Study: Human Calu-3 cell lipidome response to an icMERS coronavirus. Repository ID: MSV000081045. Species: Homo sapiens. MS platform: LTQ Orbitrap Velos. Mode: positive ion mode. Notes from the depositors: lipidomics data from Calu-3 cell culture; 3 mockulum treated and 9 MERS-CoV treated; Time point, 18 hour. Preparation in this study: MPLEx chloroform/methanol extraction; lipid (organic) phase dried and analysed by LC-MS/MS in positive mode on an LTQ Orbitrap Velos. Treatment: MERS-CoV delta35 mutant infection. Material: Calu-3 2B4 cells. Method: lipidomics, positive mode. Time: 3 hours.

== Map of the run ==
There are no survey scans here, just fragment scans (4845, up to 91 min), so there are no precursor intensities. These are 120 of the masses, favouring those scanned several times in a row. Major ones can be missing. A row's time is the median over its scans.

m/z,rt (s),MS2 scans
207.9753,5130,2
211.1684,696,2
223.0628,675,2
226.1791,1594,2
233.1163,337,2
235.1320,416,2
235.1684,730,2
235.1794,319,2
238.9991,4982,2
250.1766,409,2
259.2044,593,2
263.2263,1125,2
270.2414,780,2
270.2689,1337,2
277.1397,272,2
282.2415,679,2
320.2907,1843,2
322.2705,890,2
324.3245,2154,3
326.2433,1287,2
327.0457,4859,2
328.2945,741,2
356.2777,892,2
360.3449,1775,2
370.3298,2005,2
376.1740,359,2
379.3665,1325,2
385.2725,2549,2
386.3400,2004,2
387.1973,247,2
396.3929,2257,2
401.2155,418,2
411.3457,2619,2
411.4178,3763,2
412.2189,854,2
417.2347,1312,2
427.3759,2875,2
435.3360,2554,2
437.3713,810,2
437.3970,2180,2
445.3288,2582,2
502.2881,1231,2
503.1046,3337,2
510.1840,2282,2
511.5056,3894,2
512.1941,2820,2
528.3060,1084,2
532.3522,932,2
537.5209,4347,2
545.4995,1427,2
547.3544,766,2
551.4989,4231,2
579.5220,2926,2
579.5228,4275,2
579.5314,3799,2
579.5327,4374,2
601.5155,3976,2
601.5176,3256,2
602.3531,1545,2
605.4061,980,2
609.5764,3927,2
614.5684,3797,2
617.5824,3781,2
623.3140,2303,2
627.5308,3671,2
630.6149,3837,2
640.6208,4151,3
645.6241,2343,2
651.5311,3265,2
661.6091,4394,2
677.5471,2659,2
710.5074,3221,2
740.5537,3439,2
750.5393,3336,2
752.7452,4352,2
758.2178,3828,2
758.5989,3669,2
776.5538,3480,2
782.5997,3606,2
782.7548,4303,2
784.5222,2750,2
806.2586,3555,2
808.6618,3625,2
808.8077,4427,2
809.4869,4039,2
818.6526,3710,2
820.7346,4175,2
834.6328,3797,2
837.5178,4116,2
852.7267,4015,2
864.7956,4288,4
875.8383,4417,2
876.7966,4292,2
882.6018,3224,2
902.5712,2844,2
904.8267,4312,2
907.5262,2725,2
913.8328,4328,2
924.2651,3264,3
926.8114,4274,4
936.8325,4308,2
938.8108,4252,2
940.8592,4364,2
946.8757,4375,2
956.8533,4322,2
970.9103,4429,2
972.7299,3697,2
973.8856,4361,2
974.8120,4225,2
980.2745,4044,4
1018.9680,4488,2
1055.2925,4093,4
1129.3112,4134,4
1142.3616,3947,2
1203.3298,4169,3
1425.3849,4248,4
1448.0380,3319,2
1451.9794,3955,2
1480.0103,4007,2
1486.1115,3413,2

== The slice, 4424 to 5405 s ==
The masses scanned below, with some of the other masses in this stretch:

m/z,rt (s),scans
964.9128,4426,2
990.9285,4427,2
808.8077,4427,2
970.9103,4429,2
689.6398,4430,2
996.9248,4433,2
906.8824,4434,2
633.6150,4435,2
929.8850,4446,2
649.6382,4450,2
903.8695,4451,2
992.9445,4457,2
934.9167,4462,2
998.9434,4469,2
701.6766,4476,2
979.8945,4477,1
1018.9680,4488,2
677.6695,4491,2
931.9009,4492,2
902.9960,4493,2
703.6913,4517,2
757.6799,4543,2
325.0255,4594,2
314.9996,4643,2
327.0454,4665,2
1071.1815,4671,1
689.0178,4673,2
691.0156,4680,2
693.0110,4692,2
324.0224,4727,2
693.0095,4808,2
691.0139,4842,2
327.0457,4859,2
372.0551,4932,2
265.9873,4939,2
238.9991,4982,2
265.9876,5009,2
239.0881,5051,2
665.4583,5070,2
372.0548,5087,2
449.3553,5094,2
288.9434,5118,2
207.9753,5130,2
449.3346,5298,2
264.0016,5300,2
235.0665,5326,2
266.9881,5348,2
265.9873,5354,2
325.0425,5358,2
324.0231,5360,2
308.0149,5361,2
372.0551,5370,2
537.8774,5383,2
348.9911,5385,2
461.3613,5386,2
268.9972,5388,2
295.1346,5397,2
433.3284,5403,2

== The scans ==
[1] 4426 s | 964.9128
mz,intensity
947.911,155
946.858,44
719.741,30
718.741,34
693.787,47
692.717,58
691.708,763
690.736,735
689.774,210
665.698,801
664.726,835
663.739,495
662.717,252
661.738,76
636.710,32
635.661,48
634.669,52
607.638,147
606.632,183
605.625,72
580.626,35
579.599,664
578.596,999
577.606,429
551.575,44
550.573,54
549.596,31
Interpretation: Best ion formula, uncertain: C61H120NO6+. What was isolated is the M+2 isotope of that ion.

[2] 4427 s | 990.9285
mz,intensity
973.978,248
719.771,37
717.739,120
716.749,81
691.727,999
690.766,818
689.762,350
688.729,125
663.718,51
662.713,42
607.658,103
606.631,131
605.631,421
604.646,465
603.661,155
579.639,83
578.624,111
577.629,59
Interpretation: Best ion formula, uncertain: C63H122NO6+. What was isolated is the M+2 isotope of that ion.

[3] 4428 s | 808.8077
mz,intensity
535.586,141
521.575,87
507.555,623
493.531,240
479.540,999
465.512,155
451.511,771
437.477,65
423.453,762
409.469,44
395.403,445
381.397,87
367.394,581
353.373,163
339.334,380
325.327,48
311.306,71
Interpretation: Best ion formula, uncertain: C52H106NO4+. This scan alone may not settle the call.

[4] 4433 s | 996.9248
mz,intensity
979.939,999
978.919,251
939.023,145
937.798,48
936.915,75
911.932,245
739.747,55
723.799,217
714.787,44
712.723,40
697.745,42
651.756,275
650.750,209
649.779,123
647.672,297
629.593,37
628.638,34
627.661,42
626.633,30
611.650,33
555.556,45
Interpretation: Best ion formula, uncertain: C65H122NO5+.

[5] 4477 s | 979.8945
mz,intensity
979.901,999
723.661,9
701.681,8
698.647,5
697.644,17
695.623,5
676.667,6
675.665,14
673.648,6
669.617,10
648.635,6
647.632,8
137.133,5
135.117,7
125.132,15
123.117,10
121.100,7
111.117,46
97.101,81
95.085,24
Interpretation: Best ion formula, uncertain: C63H120NaO5+.
Annotated peaks:
979.901 precursor
723.661 C47H88NaO3+
701.681 C47H89O3+
697.644 C45H86NaO3+
137.133 C10H17+
135.117 C10H15+
125.132 C9H17+
123.117 C9H15+
121.100 C9H13+
111.117 C8H15+
97.101 C7H13+
95.085 C7H11+

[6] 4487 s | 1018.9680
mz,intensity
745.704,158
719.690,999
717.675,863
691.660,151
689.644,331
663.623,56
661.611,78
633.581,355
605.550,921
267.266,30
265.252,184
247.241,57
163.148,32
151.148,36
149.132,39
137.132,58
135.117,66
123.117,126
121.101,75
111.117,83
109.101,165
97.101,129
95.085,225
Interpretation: [M+NH4]+ of TG 62:1, C65H124O6 (rule-based lipid annotation). Only the total of carbons and double bonds is known.
Annotated peaks:
745.704 C49H93O4+
719.690 C47H91O4+
717.675 C47H89O4+
691.660 C45H87O4+
689.644 C45H85O4+
661.611 C43H81O4+
633.581 C41H77O4+
605.550 C39H73O4+
265.252 C18H33O+
247.241 C18H31+
137.132 C10H17+
135.117 C10H15+
123.117 C9H15+
121.101 C9H13+
111.117 C8H15+
109.101 C8H13+
97.101 C7H13+
95.085 C7H11+

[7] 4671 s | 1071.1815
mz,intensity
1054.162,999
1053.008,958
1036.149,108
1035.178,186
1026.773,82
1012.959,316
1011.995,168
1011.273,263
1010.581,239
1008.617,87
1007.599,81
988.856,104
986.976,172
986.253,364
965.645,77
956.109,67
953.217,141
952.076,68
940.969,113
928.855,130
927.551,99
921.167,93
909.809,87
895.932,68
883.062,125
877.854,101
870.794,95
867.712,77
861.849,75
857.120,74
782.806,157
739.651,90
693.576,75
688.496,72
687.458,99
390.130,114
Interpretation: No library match. Formula: undetermined. Neutral losses: NH3 to 1054.162, H2O + NH3 to 1036.149.

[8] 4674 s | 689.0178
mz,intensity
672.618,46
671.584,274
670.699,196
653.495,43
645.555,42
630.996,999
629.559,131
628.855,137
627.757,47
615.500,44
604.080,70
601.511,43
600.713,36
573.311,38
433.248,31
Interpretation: Reads as inorganic or metal-containing ion. This scan alone may not settle the call.

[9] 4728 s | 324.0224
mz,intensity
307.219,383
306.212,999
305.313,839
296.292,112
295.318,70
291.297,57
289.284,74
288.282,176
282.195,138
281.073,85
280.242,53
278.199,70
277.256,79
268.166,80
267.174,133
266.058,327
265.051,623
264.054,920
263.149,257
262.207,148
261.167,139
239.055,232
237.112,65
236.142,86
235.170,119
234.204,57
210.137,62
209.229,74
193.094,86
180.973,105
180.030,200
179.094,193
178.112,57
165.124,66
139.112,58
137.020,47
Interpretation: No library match. Formula: undetermined.

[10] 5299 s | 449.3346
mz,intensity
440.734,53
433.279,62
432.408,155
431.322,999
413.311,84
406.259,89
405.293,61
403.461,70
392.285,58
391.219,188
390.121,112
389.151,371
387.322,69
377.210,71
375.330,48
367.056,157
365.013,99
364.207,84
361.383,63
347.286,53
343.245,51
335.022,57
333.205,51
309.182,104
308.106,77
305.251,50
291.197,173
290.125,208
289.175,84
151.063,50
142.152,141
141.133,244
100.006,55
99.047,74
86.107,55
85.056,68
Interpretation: Best ion formula, uncertain: C26H45N2O4+.

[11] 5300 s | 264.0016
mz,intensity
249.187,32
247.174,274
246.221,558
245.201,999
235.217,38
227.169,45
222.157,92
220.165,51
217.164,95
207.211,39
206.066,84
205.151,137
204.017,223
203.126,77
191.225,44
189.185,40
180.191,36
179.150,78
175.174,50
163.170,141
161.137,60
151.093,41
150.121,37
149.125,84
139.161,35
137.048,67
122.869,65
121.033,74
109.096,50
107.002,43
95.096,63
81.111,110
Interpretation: Reads as inorganic or metal-containing ion. This scan alone may not settle the call.

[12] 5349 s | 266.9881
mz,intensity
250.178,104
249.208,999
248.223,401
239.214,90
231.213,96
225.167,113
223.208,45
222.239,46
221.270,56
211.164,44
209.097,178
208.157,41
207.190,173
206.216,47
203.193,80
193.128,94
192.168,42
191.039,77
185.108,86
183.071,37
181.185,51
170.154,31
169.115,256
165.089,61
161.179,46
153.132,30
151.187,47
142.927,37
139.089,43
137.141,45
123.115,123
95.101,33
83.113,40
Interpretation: Reads as inorganic or metal-containing ion. This scan alone may not settle the call.

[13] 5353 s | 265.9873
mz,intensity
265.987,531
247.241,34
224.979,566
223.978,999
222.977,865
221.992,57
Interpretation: Reads as inorganic or metal-containing ion.

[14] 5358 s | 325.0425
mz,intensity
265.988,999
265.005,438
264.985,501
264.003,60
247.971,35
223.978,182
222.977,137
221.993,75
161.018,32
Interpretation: Likely calcium adduct ion: CaC16H15NO2S+.

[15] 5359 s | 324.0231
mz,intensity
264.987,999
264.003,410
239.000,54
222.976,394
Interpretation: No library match. Ranked ion formulas (unconfirmed): C8H16KNO8P+ 0.59. If right, neutral C8H16NO8P, [M+K]+. Assuming C8H16KNO8P+: fragment formulas: 264.987 C6H11KO7P+, 264.003 C6H12KNO6P+, 222.976 C4H9KO6P+. Neutral losses: C2H4O2 to 264.003.

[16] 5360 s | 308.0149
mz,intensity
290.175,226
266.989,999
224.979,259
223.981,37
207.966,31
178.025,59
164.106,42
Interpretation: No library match. Ranked ion formulas (unconfirmed): C9H11NO9P+ 0.62. If right, neutral C9H10NO9P, [M+H]+. Assuming C9H11NO9P+: peaks explained: 266.989 C7H8O9P+, 224.979 C5H6O8P+, 178.025 C5H9NO4P+.

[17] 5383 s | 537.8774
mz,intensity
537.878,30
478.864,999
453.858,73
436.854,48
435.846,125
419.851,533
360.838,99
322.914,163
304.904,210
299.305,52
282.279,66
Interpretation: Reads as inorganic or metal-containing ion.

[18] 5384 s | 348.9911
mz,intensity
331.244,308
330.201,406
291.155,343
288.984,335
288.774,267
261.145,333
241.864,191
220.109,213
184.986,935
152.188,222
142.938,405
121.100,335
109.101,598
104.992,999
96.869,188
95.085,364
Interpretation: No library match. Formula: undetermined. Small ions: 121.100 C9H13+, 109.101 C8H13+, 95.085 C7H11+.

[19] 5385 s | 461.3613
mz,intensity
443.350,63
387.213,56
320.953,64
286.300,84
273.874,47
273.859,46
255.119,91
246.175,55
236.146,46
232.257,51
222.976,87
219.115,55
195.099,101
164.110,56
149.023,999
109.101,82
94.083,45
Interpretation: Best ion formula, uncertain: C29H49O4+. This scan alone may not settle the call.
Annotated peaks:
443.350 C29H47O3+ loss of H2O
149.023 C8H5O3+
109.101 C8H13+

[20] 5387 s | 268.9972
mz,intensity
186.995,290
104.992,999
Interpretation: Likely salt cluster ion: C6H9O6Na4+.

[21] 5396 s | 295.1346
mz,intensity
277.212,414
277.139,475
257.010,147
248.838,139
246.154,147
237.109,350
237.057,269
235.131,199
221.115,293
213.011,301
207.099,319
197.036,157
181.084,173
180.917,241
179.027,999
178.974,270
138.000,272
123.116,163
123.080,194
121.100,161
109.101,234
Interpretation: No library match. Formula: undetermined. Small ions: 123.116 C9H15+, 123.080 C8H11O+, 109.101 C8H13+.

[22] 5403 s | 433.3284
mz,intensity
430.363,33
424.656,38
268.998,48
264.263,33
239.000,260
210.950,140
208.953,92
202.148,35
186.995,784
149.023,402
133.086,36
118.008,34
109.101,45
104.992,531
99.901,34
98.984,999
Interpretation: Best ion formula, uncertain: C27H45O4+. This scan alone may not settle the call. Some main peaks are unassigned, so the spectrum may be mixed.

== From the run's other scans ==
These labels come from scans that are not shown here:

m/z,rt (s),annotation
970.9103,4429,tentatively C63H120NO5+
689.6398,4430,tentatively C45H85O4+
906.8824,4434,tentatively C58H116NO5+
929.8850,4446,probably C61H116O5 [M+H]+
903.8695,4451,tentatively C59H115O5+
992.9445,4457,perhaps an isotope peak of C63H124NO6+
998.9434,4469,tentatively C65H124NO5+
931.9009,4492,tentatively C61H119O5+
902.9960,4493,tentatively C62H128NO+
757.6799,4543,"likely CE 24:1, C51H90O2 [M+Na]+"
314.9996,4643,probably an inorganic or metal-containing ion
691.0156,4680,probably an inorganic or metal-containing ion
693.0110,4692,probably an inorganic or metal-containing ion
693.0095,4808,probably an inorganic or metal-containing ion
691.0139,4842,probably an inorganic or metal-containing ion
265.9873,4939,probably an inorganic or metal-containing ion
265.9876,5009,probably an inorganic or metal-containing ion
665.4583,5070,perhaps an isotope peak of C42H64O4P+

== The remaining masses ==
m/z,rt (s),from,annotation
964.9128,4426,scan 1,perhaps an isotope peak of C61H120NO6+
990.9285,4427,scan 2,perhaps an isotope peak of C63H122NO6+
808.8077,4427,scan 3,tentatively C52H106NO4+
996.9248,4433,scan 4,tentatively C65H122NO5+
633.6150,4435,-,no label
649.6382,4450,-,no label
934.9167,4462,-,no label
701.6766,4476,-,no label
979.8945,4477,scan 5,tentatively C63H120NaO5+
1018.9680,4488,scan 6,"TG 62:1, C65H124O6 [M+NH4]+"
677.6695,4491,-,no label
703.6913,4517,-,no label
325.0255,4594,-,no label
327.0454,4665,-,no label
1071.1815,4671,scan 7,no label
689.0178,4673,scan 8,probably an inorganic or metal-containing ion
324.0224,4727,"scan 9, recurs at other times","no label (perhaps background, or a peak's tail)"
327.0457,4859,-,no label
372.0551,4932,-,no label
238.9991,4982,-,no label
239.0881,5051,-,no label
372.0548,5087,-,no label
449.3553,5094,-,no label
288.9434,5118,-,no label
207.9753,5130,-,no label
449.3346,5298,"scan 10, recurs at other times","tentatively C26H45N2O4+ (perhaps background, or a peak's tail)"
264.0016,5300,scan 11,probably an inorganic or metal-containing ion
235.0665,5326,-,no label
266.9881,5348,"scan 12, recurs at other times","probably an inorganic or metal-containing ion (perhaps background, or a peak's tail)"
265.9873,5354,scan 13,probably an inorganic or metal-containing ion
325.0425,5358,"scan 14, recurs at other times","probably a calcium adduct ion (perhaps background, or a peak's tail)"
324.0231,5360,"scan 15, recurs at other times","no label (perhaps background, or a peak's tail)"
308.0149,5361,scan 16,no label
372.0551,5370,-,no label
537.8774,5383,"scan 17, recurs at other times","probably an inorganic or metal-containing ion (perhaps background, or a peak's tail)"
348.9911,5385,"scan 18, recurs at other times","no label (perhaps background, or a peak's tail)"
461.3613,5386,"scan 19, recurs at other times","tentatively C29H49O4+ (perhaps background, or a peak's tail)"
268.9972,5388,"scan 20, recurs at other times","probably a salt cluster ion (perhaps background, or a peak's tail)"
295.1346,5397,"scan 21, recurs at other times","no label (perhaps background, or a peak's tail)"
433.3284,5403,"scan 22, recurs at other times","tentatively C27H45O4+ (the spectrum may be mixed) (perhaps background, or a peak's tail)"